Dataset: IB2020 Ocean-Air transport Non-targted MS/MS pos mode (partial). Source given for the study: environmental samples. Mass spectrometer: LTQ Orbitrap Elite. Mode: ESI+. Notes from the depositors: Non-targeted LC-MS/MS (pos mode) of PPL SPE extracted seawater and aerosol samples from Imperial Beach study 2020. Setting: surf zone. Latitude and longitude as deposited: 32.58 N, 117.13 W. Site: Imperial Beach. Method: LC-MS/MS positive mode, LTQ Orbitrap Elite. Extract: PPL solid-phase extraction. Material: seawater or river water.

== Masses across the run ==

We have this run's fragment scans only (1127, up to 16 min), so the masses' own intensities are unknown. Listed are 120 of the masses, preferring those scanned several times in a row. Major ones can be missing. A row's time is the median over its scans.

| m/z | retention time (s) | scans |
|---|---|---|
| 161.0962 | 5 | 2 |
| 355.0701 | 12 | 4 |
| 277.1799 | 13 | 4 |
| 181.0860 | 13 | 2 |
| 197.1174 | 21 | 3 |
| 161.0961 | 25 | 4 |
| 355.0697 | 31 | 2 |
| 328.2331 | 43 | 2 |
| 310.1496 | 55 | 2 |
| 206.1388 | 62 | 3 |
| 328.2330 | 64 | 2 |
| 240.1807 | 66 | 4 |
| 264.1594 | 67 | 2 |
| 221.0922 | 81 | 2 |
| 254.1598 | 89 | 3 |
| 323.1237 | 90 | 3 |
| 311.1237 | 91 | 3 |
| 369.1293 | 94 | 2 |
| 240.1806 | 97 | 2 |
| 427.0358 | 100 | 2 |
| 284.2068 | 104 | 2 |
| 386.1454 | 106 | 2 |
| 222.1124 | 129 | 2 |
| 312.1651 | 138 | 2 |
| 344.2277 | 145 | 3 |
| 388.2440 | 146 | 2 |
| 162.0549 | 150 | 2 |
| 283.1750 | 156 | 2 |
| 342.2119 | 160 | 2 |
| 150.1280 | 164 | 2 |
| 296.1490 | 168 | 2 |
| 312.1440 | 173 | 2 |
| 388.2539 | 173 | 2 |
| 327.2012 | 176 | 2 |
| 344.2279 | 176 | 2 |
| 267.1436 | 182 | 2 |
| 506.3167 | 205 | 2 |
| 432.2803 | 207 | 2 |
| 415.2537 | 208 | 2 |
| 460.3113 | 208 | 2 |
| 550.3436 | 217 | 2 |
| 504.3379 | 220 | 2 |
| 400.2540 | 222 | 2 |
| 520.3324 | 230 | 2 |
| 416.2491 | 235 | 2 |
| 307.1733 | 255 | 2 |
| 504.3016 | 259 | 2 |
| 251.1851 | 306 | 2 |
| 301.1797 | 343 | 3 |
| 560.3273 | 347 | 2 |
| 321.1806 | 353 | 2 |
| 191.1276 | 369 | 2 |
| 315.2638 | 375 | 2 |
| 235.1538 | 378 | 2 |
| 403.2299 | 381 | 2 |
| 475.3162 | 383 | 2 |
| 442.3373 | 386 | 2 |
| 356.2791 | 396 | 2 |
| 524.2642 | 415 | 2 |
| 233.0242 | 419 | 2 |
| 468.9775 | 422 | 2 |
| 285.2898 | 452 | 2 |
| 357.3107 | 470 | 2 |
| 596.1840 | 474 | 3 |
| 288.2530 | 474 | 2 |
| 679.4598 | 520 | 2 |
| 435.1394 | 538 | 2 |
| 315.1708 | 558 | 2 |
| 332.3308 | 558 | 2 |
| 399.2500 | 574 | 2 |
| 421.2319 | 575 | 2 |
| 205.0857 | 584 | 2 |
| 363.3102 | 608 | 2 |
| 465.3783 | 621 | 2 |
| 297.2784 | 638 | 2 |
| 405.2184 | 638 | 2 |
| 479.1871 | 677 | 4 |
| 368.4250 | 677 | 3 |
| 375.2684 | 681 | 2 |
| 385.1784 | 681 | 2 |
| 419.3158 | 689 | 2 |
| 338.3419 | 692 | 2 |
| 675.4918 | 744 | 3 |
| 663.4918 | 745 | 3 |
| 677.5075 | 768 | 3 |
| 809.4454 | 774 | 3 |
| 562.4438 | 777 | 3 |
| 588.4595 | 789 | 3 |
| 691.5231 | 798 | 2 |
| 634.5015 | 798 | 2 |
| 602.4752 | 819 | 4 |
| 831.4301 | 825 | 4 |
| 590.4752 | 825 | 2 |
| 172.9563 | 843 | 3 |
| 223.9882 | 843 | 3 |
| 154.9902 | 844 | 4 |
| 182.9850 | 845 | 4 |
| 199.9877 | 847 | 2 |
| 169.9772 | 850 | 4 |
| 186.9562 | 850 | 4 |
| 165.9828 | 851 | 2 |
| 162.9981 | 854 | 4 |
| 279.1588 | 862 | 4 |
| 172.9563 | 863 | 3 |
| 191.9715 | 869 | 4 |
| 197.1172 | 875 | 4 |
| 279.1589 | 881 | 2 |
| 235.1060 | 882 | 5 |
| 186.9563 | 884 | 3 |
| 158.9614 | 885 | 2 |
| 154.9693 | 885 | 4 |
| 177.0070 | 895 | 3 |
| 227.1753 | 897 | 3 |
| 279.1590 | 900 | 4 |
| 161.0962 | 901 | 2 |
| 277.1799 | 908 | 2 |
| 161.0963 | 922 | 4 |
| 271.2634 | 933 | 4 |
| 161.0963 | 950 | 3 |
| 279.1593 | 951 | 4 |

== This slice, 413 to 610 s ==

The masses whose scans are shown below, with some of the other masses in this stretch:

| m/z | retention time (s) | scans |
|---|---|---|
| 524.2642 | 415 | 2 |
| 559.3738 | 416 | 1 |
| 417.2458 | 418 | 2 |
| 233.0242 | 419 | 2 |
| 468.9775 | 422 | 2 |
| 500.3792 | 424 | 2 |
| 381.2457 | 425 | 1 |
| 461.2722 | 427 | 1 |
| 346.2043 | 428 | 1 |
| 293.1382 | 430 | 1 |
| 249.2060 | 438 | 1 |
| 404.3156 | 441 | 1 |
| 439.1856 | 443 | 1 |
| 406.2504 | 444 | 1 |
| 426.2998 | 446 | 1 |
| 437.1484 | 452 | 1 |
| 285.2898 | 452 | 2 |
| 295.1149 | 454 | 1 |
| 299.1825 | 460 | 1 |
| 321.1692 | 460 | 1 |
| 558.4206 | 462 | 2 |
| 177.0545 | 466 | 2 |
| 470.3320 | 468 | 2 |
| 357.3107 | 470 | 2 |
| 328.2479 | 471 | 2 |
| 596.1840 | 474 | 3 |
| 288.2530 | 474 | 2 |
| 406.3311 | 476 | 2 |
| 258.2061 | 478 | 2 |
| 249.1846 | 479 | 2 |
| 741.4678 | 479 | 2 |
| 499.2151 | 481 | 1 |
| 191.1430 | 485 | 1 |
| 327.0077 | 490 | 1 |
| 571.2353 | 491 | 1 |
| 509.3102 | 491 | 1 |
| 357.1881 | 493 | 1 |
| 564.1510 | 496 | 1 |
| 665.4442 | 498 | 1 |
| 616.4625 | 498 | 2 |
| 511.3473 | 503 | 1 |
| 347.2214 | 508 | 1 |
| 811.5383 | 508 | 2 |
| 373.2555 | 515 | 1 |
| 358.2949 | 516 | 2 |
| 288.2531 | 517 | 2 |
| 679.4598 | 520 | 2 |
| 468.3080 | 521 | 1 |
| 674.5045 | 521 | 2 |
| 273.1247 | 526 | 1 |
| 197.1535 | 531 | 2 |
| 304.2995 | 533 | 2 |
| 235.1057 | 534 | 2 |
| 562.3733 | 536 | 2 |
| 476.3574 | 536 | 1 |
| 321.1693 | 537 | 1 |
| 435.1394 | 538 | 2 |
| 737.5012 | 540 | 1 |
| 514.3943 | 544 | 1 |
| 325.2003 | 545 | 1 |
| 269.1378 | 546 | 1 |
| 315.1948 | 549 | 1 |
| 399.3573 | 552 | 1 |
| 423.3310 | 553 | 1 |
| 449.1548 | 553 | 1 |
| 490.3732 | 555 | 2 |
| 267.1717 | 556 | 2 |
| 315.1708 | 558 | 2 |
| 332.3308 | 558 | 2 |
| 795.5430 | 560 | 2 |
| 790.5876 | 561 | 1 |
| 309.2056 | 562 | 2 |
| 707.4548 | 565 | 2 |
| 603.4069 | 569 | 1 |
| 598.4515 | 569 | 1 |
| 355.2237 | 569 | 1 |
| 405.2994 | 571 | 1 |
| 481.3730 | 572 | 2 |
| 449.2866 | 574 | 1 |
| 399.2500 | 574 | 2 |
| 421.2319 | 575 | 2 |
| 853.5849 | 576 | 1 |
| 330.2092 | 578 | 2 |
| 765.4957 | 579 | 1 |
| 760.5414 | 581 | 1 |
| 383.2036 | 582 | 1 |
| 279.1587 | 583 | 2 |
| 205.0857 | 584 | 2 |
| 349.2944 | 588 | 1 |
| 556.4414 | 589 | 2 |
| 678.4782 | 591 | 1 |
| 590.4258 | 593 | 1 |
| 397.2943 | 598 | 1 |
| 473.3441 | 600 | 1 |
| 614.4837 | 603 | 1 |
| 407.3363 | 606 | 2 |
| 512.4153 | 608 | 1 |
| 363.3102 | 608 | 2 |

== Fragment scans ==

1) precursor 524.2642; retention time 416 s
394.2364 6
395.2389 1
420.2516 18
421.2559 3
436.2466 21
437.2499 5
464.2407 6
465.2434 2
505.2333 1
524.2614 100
Ion formula probably C30H38NO7+. Confidence 0.69.
Annotated peaks:
- 394.2364: C25H32NO3+
- 420.2516: C27H34NO3+
- 436.2466: C27H34NO4+
- 464.2407: C28H34NO5+
- 524.2614: C30H38NO7+ (precursor)

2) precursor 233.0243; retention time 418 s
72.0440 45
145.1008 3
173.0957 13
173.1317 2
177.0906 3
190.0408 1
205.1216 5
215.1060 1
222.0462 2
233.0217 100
Unknown.

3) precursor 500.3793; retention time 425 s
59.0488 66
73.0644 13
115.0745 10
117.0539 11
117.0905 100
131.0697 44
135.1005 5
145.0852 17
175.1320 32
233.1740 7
Likely PPG (8), CC(O)COC(C)COC(C)COC(C)COC(C)COC(C)COC(C)COC(C)CO (C24H50O9, [M+NH4]+). Confidence 0.76. Class: Organooxygen compounds.
Candidates for C24H50O9 [M+NH4]+, with the chance of each:
- 0.76 PPG (8), CC(O)COC(C)COC(C)COC(C)COC(C)COC(C)COC(C)COC(C)CO
- 0.05 CC(O)COCC(C)OC(C)(C)OC(C)COCC(C)OC(C)(C)OC(C)COCC(C)O
- 0.19 not listed
Annotated peaks:
- 59.0488: C3H7O+
- 73.0644: C4H9O+
- 115.0745: C6H11O2+
- 117.0539: C5H9O3+
- 117.0905: C6H13O2+
- 131.0697: C6H11O3+
- 135.1005: C6H15O3+
- 145.0852: C7H13O3+
- 175.1320: C9H19O3+
- 233.1740: C12H25O4+

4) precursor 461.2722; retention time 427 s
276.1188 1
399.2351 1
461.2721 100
Ion formula probably C21H42NaO9+. This ion alone may not settle the call.

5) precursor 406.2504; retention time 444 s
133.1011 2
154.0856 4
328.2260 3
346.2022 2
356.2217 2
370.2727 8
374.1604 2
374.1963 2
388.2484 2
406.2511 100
Losses from the precursor: HCl to 370.2727. Fragments with one fitting formula: 154.0856 C8H12NO2+, 133.1011 C10H13+.

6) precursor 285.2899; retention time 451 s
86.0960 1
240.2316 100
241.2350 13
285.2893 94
Tentatively N-[3-(Dimethylamino)propyl]dodecanamide, CCCCCCCCCCCC(=O)NCCCN(C)C or a related isomer (C17H36N2O, [M+H]+). Confidence 0.51.
Annotated peaks:
- 240.2316: C15H30NO+
- 285.2893: C17H37N2O+ (precursor)

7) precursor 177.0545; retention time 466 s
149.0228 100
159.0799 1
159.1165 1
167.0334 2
Ion formula C10H9O3+; adduct and structure open. Confidence 0.97.
Annotated peaks:
- 149.0228: C8H5O3+

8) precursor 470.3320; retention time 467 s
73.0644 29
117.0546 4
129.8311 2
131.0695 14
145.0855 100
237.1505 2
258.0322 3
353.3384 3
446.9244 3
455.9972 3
Likely formula C22H44O9 ([M+NH4]+, ion C22H48NO9+). Confidence 0.75.
Candidates for C22H44O9 [M+NH4]+, with the chance of each:
- 0.13 CCOC(=O)CCOCCOCCOCCOCCOCCOCCOCC(C)CC
- 0.05 CCCCCOCCOCCOCCOCCOCCOCCOCCC(=O)OCC
- 0.82 not listed
Annotated peaks:
- 73.0644: C4H9O+
- 117.0546: C5H9O3+
- 131.0695: C6H11O3+
- 145.0855: C7H13O3+

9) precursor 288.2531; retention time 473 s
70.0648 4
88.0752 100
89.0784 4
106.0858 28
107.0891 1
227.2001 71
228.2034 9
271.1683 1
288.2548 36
Tentatively Lauryl diethanolamide, CCCCCCCCCCCC(=O)N(CCO)CCO or a related isomer (C16H33NO3, [M+H]+). Confidence 0.61. Class: Fatty Acyls.
Annotated peaks:
- 70.0648: C4H8N+
- 88.0752: C4H10NO+
- 106.0858: C4H12NO2+
- 227.2001: C14H27O2+
- 288.2548: C16H34NO3+ (precursor)

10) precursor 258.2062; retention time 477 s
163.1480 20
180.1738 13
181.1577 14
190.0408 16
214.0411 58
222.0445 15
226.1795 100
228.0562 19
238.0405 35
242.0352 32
Ion formula probably C14H28NO3+. This scan alone may not settle the call.

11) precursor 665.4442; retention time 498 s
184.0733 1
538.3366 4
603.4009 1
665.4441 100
Ion formula probably C32H66NaO12+. This ion alone may not settle the call.

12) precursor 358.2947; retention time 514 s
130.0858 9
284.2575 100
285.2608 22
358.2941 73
Ion formula probably C20H40NO4+. Confidence 0.71.
Annotated peaks:
- 130.0858: C6H12NO2+
- 284.2575: C17H34NO2+
- 358.2941: C20H40NO4+ (precursor)

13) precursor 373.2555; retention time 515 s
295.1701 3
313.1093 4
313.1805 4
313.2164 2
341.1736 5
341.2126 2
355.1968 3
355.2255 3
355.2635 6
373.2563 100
Unknown.

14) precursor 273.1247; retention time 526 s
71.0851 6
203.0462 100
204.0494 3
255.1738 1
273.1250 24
Ion formula probably C15H22KO2+. This ion alone may not settle the call. Confidence 0.69.
Annotated peaks:
- 71.0851: C5H11+
- 203.0462: C10H12KO2+
- 273.1250: C15H22KO2+ (precursor)

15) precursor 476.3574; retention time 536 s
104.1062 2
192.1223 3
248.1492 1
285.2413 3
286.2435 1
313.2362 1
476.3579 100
Ion formula probably C25H50NO7+. This scan alone may not settle the call. Confidence 0.71.
Candidates for C25H49NO7 [M+H]+, with the chance of each:
- 0.29 CCCCCCCCCCCCCCC(=O)OCC(O)COC(OCC[N+](C)(C)C)C(=O)[O-]
- 0.71 not listed
Annotated peaks:
- 104.1062: C5H14NO+
- 192.1223: C8H18NO4+
- 248.1492: C11H22NO5+
- 285.2413: C17H33O3+
- 313.2362: C18H33O4+
- 476.3579: C25H50NO7+ (precursor)

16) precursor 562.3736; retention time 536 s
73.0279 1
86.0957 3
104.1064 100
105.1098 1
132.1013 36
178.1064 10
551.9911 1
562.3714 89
Ion formula probably C32H52NO7+. Confidence 0.85.
Annotated peaks:
- 104.1064: C5H14NO+
- 132.1013: C6H14NO2+
- 178.1064: C7H16NO4+
- 562.3714: C32H52NO7+ (precursor)

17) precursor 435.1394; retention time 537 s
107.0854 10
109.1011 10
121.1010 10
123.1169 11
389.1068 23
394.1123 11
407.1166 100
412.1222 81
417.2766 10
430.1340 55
Fragments with one fitting formula: 121.1010 C9H13+, 109.1011 C8H13+, 107.0854 C8H11+.

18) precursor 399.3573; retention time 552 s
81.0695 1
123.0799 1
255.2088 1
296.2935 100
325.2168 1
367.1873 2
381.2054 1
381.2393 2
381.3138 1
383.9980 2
Likely formula C23H46N2O3 ([M+H]+, ion C23H47N2O3+). Confidence 0.90. Class: Carboxylic acids and derivatives. This scan alone may not settle the call.
Candidates for C23H46N2O3 [M+H]+, with the chance of each:
- 0.46 pendecamaine, CCCCCCCCCCCCCCCC(=O)NCCC[N+](C)(C)CC(=O)[O-]
- 0.54 not listed
Annotated peaks:
- 296.2935: C19H38NO+

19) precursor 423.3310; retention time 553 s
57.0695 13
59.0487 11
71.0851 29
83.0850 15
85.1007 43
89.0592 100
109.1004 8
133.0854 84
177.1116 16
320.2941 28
Tentatively CCCCCCCCCCOCCOCCOCCOCCOCCOCCO or a related isomer (C22H46O7, [M+H]+). Confidence 0.56. Class: Organooxygen compounds.
Annotated peaks:
- 57.0695: C4H9+
- 59.0487: C3H7O+
- 71.0851: C5H11+
- 83.0850: C6H11+
- 85.1007: C6H13+
- 89.0592: C4H9O2+
- 109.1004: C8H13+
- 133.0854: C6H13O3+
- 177.1116: C8H17O4+

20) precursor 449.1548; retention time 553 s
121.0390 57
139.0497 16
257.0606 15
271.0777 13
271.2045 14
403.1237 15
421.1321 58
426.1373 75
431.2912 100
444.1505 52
Fragments with one fitting formula: 139.0497 C6H7N2O2+.

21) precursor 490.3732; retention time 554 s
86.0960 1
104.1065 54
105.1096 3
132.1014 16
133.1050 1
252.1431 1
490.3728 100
[M+H]+ of C26H51NO7; probably LDGCC 16:0, CCCCCCCCCCCCCCCC(=O)OCC(O)COC(OCC[N+](C)(C)C)C(=O)[O-] or a near isomer. Confidence 0.84.
Annotated peaks:
- 104.1065: C5H14NO+
- 132.1014: C6H14NO2+
- 490.3728: C26H52NO7+ (precursor)

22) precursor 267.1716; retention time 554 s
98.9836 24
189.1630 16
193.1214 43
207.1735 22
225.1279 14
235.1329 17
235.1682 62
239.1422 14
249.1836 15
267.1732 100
Ion formula C12H28O4P+; adduct and structure open. This scan alone may not settle the call.

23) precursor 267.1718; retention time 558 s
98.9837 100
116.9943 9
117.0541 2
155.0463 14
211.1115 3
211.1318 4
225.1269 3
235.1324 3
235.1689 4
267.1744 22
[M+H]+ of C12H27O4P; best candidate, uncertain: Tributyl phosphate, CCCCOP(=O)(OCCCC)OCCCC. This scan alone may not settle the call. Confidence 0.54.
Candidates for C12H27O4P [M+H]+, with the chance of each:
- 0.54 Tributyl phosphate, CCCCOP(=O)(OCCCC)OCCCC
- 0.46 not listed
Annotated peaks:
- 98.9837: H4O4P+
- 155.0463: C4H12O4P+

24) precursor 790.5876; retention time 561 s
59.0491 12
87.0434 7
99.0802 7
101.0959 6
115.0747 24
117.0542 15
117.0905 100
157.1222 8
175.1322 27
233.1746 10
Likely CC(O)COC(C)COC(C)COC(C)COC(C)COC(C)COC(C)COC(C)COC(C)COC(C)COC(C)COC(C)COC(C)CO (C39H80O14, [M+NH4]+). Confidence 0.74. Class: Organooxygen compounds.
Candidates for C39H80O14 [M+NH4]+, with the chance of each:
- 0.74 CC(O)COC(C)COC(C)COC(C)COC(C)COC(C)COC(C)COC(C)COC(C)COC(C)COC(C)COC(C)COC(C)CO
- 0.26 not listed
Annotated peaks:
- 59.0491: C3H7O+
- 87.0434: C4H7O2+
- 99.0802: C6H11O+
- 101.0959: C6H13O+
- 115.0747: C6H11O2+
- 117.0542: C5H9O3+
- 117.0905: C6H13O2+
- 157.1222: C9H17O2+
- 175.1322: C9H19O3+
- 233.1746: C12H25O4+

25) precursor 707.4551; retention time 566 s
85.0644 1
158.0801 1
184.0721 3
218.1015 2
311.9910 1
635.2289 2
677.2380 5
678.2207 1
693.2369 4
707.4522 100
Fragments with one fitting formula: 158.0801 C7H12NO3+, 85.0644 C5H9O+.

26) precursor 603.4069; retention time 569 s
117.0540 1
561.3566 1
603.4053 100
Ion formula C30H60NaO10+; adduct and structure open. This ion alone may not settle the call.

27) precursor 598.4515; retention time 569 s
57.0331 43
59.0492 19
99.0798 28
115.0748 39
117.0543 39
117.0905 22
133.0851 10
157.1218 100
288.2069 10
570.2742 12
Ion formula probably C30H64NO10+. Confidence 0.51.
Annotated peaks:
- 57.0331: C3H5O+
- 59.0492: C3H7O+
- 99.0798: C6H11O+
- 115.0748: C6H11O2+
- 117.0543: C5H9O3+
- 117.0905: C6H13O2+
- 133.0851: C6H13O3+
- 157.1218: C9H17O2+
- 288.2069: C19H28O2+•

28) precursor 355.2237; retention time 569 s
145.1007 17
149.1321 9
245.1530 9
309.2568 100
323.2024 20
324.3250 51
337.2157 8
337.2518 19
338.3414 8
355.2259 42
Ion formula probably C23H31O3+.

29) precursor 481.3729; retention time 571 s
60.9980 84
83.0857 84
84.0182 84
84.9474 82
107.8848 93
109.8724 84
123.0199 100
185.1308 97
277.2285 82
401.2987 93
Ion formula probably C25H53O8+. This scan alone may not settle the call.

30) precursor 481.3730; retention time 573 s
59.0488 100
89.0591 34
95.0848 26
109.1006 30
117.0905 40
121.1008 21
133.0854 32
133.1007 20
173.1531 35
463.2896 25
Likely formula C25H52O8 ([M+H]+, ion C25H53O8+). Confidence 0.76. Class: Organooxygen compounds.
Annotated peaks:
- 59.0488: C3H7O+
- 89.0591: C4H9O2+
- 95.0848: C7H11+
- 109.1006: C8H13+
- 117.0905: C6H13O2+
- 121.1008: C9H13+
- 133.0854: C6H13O3+
- 133.1007: C10H13+
- 173.1531: C10H21O2+

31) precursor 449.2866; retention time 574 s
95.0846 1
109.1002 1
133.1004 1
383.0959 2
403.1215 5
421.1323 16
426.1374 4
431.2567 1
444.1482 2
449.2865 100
Fragments with one fitting formula: 133.1004 C10H13+.

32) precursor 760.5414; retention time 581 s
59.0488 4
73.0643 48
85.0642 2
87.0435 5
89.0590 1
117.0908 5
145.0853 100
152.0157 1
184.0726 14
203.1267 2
Fragments with one fitting formula: 145.0853 C7H13O3+, 87.0435 C4H7O2+, 73.0643 C4H9O+.

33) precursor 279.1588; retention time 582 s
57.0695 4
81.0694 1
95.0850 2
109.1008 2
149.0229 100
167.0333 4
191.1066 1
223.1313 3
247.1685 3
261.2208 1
Tentatively Dibutyl phthalate, CCCCOC(=O)c1ccccc1C(=O)OCCCC or a related isomer (C16H22O4, [M+H]+). Confidence 0.51. Class: Benzene and substituted derivatives.
Annotated peaks:
- 149.0229: C8H5O3+

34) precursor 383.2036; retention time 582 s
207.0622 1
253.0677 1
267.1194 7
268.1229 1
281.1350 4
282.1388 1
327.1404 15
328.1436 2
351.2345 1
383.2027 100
Likely Tributyl citrate, CCCCOC(=O)CC(O)(CC(=O)OCCCC)C(=O)OCCCC (C18H32O7, [M+Na]+). Confidence 0.86.
Candidates for C18H32O7 [M+Na]+, with the chance of each:
- 0.86 Tributyl citrate, CCCCOC(=O)CC(O)(CC(=O)OCCCC)C(=O)OCCCC
- 0.06 tris(2-methylpropyl) 2-hydroxypropane-1,2,3-tricarboxylate, CC(C)COC(=O)CC(O)(CC(=O)OCC(C)C)C(=O)OCC(C)C
- 0.08 not listed
Annotated peaks:
- 207.0622: C9H12NaO4+
- 267.1194: C12H20NaO5+
- 281.1350: C13H22NaO5+
- 327.1404: C14H24NaO7+
- 383.2027: C18H32NaO7+ (precursor)

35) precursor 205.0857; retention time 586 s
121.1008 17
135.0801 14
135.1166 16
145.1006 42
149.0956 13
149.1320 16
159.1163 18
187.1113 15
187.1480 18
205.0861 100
Ion formula C12H13O3+; adduct and structure open.

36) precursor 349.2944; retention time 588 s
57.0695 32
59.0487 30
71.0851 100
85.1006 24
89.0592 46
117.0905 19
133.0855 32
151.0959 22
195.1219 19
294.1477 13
Tentatively 2-[2-[2-(2-undecoxyethoxy)ethoxy]ethoxy]ethanol, CCCCCCCCCCCOCCOCCOCCOCCO or a related isomer (C19H40O5, [M+H]+). Confidence 0.66. Class: Organooxygen compounds.
Annotated peaks:
- 57.0695: C4H9+
- 59.0487: C3H7O+
- 71.0851: C5H11+
- 85.1006: C6H13+
- 117.0905: C6H13O2+
- 151.0959: C6H15O4+
- 195.1219: C8H19O5+

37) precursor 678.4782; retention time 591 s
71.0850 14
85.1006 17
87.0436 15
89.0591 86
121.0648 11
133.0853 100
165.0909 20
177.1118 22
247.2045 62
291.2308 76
Tentatively CCCCCCCCCc1ccc(OCCOCCOCCOCCOCCOCCOCCOCCOCCOCCO)cc1 or a related isomer (C35H64O11, [M+NH4]+). Confidence 0.52.
Candidates for C35H64O11 [M+NH4]+, with the chance of each:
- 0.17 CCCCCCCCCc1ccc(OCCOCCOCCOCCOCCOCCOCCOCCOCCOCCO)cc1
- 0.14 CCCCCCC(C)(C)c1ccc(OCCOCCOCCOCCOCCOCCOCCOCCOCCOCCO)cc1
- 0.06 CC(C)CC(C)CC(C)c1ccc(OCCOCCOCCOCCOCCOCCOCCOCCOCCOCCO)cc1
- 0.63 not listed
Annotated peaks:
- 71.0850: C5H11+
- 85.1006: C6H13+
- 87.0436: C4H7O2+
- 89.0591: C4H9O2+
- 121.0648: C8H9O+
- 133.0853: C6H13O3+
- 165.0909: C10H13O2+
- 177.1118: C8H17O4+
- 247.2045: C17H27O+
- 291.2308: C19H31O2+

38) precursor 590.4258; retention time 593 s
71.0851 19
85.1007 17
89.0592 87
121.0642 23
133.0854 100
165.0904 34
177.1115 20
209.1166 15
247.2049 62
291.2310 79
Tentatively CCCCCCCCCc1ccc(OCCOCCOCCOCCOCCOCCOCCOCCO)cc1 or a related isomer (C31H56O9, [M+NH4]+). Confidence 0.52. Class: Phenol ethers.
Candidates for C31H56O9 [M+NH4]+, with the chance of each:
- 0.30 CCCCCCCCCc1ccc(OCCOCCOCCOCCOCCOCCOCCOCCO)cc1
- 0.20 CCCCCCC(C)(C)c1ccc(OCCOCCOCCOCCOCCOCCOCCOCCO)cc1
- 0.50 not listed
Annotated peaks:
- 71.0851: C5H11+
- 85.1007: C6H13+
- 121.0642: C8H9O+
- 165.0904: C10H13O2+
- 209.1166: C12H17O3+
- 247.2049: C17H27O+
- 291.2310: C19H31O2+

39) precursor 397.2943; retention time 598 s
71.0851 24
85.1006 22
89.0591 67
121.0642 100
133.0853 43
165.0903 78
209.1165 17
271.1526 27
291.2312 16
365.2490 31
Likely formula C23H40O5 ([M+H]+, ion C23H41O5+). Confidence 0.96.
Candidates for C23H40O5 [M+H]+, with the chance of each:
- 0.25 CCCCCCC(C)(C)c1ccc(OCCOCCOCCOCCO)cc1
- 0.19 nonoxynol 4, CCCCCCCCCc1ccc(OCCOCCOCCOCCO)cc1
- 0.56 not listed
Annotated peaks:
- 71.0851: C5H11+
- 85.1006: C6H13+
- 121.0642: C8H9O+
- 165.0903: C10H13O2+
- 209.1165: C12H17O3+
- 271.1526: C14H23O5+
- 291.2312: C19H31O2+

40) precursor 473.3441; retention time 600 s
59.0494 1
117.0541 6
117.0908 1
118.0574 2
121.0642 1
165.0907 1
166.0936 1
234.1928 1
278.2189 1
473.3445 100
Likely formula C24H50O7 ([M+Na]+, ion C24H50NaO7+). This ion alone may not settle the call. Confidence 0.72.
Annotated peaks:
- 59.0494: C3H7O+
- 117.0541: C5H9O3+
- 117.0908: C6H13O2+
- 121.0642: C8H9O+
- 165.0907: C10H13O2+
- 473.3445: C24H50NaO7+ (precursor)

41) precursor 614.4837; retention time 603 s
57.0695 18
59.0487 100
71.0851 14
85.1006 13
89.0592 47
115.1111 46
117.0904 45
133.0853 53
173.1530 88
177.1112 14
Tentatively CCCCCCCCCCCCCOCCOCCOCCOCCOCCOCCOCCOCCOCCO or a related isomer (C31H64O10, [M+NH4]+). Confidence 0.52. Class: Organooxygen compounds.
Candidates for C31H64O10 [M+NH4]+, with the chance of each:
- 0.09 CCCCCCCCCCCCCOCCOCCOCCOCCOCCOCCOCCOCCOCCO
- 0.07 CCCCCCCCCCOCC(C)OCC(C)OCC(C)OCCOCCOCCOCCOCCOCCO
- 0.05 CCCCCCCOCC(C)OCC(C)OCC(C)OCC(C)OCC(C)OCC(C)OCCOCCOCCO (in silico)
- 0.79 not listed
Annotated peaks:
- 57.0695: C4H9+
- 59.0487: C3H7O+
- 71.0851: C5H11+
- 85.1006: C6H13+
- 89.0592: C4H9O2+
- 115.1111: C7H15O+
- 117.0904: C6H13O2+
- 133.0853: C6H13O3+
- 173.1530: C10H21O2+
- 177.1112: C8H17O4+

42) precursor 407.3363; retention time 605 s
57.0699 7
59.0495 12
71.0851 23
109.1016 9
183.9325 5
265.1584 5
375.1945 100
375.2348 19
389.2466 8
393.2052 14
Ion formula C22H47O6+; adduct and structure open. This scan alone may not settle the call.

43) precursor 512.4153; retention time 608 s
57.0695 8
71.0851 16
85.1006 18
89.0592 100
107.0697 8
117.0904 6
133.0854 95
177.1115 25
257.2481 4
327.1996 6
Tentatively Dodecylheptaglycol, CCCCCCCCCCCCOCCOCCOCCOCCOCCOCCOCCO or a related isomer (C26H54O8, [M+NH4]+). Confidence 0.69. Class: Organooxygen compounds.
Annotated peaks:
- 57.0695: C4H9+
- 71.0851: C5H11+
- 85.1006: C6H13+
- 89.0592: C4H9O2+
- 107.0697: C4H11O3+
- 117.0904: C6H13O2+
- 133.0854: C6H13O3+
- 177.1115: C8H17O4+
- 327.1996: C14H31O8+

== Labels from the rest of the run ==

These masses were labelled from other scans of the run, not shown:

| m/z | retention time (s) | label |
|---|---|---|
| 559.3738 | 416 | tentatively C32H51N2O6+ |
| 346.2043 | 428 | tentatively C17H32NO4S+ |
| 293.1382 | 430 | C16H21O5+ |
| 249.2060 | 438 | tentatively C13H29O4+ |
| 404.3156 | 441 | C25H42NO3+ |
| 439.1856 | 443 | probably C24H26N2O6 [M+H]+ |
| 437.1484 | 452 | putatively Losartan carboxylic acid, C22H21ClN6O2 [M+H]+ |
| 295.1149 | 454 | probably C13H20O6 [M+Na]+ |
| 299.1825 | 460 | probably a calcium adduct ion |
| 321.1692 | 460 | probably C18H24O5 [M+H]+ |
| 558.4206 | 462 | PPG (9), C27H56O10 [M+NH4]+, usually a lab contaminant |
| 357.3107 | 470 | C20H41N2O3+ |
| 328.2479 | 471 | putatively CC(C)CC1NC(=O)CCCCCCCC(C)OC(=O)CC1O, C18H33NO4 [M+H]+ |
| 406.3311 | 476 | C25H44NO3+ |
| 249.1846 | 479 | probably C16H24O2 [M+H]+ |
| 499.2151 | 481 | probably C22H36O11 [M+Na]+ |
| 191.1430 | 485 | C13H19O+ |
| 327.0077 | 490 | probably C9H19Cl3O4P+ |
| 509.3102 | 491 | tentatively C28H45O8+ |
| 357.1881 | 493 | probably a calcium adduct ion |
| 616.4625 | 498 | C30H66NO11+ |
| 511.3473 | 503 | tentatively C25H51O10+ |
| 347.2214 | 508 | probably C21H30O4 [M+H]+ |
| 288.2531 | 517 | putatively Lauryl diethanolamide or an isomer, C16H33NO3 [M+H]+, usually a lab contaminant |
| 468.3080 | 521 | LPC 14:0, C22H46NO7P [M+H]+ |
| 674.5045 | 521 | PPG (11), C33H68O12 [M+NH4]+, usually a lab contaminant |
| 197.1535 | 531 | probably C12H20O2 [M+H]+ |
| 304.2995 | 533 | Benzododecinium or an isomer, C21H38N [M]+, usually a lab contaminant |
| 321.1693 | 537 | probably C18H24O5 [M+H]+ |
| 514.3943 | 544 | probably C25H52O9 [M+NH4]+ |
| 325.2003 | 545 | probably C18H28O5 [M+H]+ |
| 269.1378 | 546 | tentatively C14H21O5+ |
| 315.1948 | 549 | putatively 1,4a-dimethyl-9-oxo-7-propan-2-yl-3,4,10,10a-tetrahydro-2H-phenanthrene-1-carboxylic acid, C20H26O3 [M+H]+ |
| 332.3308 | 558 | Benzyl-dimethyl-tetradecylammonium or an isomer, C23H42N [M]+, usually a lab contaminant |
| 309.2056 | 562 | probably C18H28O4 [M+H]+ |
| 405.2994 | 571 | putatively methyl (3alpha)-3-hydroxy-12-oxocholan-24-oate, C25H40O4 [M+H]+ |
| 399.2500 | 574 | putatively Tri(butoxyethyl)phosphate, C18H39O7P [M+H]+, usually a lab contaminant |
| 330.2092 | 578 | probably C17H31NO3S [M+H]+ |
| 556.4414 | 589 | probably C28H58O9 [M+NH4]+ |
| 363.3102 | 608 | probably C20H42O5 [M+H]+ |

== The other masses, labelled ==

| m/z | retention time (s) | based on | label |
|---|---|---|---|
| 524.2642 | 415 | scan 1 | tentatively C30H38NO7+ |
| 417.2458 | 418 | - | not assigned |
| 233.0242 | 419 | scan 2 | not assigned |
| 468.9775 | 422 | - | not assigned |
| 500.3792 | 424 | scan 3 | likely PPG (8), C24H50O9 [M+NH4]+, usually a lab contaminant |
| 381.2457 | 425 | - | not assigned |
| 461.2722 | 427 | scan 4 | tentatively C21H42NaO9+ |
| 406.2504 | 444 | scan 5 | not assigned |
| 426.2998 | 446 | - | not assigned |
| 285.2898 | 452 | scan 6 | tentatively N-[3-(Dimethylamino)propyl]dodecanamide or an isomer, C17H36N2O [M+H]+, usually a lab contaminant |
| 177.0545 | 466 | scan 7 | C10H9O3+ |
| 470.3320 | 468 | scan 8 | probably C22H44O9 [M+NH4]+ |
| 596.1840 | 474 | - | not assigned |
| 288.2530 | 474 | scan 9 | tentatively Lauryl diethanolamide or an isomer, C16H33NO3 [M+H]+, usually a lab contaminant |
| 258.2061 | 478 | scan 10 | tentatively C14H28NO3+ |
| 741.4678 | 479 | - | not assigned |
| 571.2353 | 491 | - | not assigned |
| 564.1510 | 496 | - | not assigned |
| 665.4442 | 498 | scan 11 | tentatively C32H66NaO12+ |
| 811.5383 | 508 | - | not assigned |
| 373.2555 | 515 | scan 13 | not assigned |
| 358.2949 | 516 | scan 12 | tentatively C20H40NO4+ |
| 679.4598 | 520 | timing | probably [M+Na]+ of the molecule that gives 674.5045 (PPG (11)), usually a lab contaminant |
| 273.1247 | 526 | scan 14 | tentatively C15H22KO2+ |
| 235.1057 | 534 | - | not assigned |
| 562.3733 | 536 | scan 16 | tentatively C32H52NO7+ |
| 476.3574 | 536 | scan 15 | tentatively C25H50NO7+ |
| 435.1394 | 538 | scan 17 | not assigned |
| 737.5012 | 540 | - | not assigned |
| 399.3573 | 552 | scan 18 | probably C23H46N2O3 [M+H]+ |
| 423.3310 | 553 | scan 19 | tentatively CCCCCCCCCCOCCOCCOCCOCCOCCOCCO or an isomer, C22H46O7 [M+H]+, usually a lab contaminant |
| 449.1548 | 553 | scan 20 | not assigned |
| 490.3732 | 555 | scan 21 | likely LDGCC 16:0 or an isomer, C26H51NO7 [M+H]+ |
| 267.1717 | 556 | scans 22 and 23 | tentatively Tributyl phosphate, C12H27O4P [M+H]+, usually a lab contaminant |
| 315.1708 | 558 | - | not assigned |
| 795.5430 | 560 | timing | probably [M+Na]+ of the molecule that gives 790.5876 (C39H80O14), usually a lab contaminant |
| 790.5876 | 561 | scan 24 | likely CC(O)COC(C)COC(C)COC(C)COC(C)COC(C)COC(C)COC(C)COC(C)COC(C)COC(C)COC(C)COC(C)CO, C39H80O14 [M+NH4]+, usually a lab contaminant |
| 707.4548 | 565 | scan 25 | not assigned |
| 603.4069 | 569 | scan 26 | probably C30H60NaO10+ |
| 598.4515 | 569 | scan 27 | tentatively C30H64NO10+ |
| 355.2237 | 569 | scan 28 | tentatively C23H31O3+ |
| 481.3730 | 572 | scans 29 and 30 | probably C25H52O8 [M+H]+ |
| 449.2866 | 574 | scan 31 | not assigned |
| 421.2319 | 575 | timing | probably [M+Na]+ of the molecule that gives 399.2500 (putatively Tri(butoxyethyl)phosphate), usually a lab contaminant |
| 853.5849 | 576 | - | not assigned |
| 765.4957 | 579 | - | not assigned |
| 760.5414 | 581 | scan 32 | not assigned |
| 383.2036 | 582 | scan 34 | likely Tributyl citrate, C18H32O7 [M+Na]+, usually a lab contaminant |
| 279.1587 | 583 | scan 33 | tentatively Dibutyl phthalate or an isomer, C16H22O4 [M+H]+, usually a lab contaminant |
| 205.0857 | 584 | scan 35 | probably C12H13O3+ |
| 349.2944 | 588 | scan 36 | tentatively 2-[2-[2-(2-undecoxyethoxy)ethoxy]ethoxy]ethanol or an isomer, C19H40O5 [M+H]+, usually a lab contaminant |
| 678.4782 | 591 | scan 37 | tentatively CCCCCCCCCc1ccc(OCCOCCOCCOCCOCCOCCOCCOCCOCCOCCO)cc1 or an isomer, C35H64O11 [M+NH4]+, usually a lab contaminant |
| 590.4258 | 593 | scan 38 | tentatively CCCCCCCCCc1ccc(OCCOCCOCCOCCOCCOCCOCCOCCO)cc1 or an isomer, C31H56O9 [M+NH4]+, usually a lab contaminant |
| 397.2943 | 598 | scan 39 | probably C23H40O5 [M+H]+ |
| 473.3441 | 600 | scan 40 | probably C24H50O7 [M+Na]+ |
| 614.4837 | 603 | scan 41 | tentatively CCCCCCCCCCCCCOCCOCCOCCOCCOCCOCCOCCOCCOCCO or an isomer, C31H64O10 [M+NH4]+, usually a lab contaminant |
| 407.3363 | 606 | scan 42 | probably C22H47O6+ |
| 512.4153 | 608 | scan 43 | tentatively Dodecylheptaglycol or an isomer, C26H54O8 [M+NH4]+, usually a lab contaminant |

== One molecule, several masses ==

- At 521 s, 2 masses probably come from one molecule, PPG (11) (C33H68O12), usually a lab contaminant: 674.5045 [M+NH4]+ and 679.4598 [M+Na]+.
- At 561 s, 2 masses probably come from one molecule, likely CC(O)COC(C)COC(C)COC(C)COC(C)COC(C)COC(C)COC(C)COC(C)COC(C)COC(C)COC(C)COC(C)CO (C39H80O14), usually a lab contaminant: 790.5876 [M+NH4]+ and 795.5430 [M+Na]+.
- At 574 s, 2 masses probably come from one molecule, putatively Tri(butoxyethyl)phosphate (C18H39O7P), usually a lab contaminant: 399.2500 [M+H]+ and 421.2319 [M+Na]+.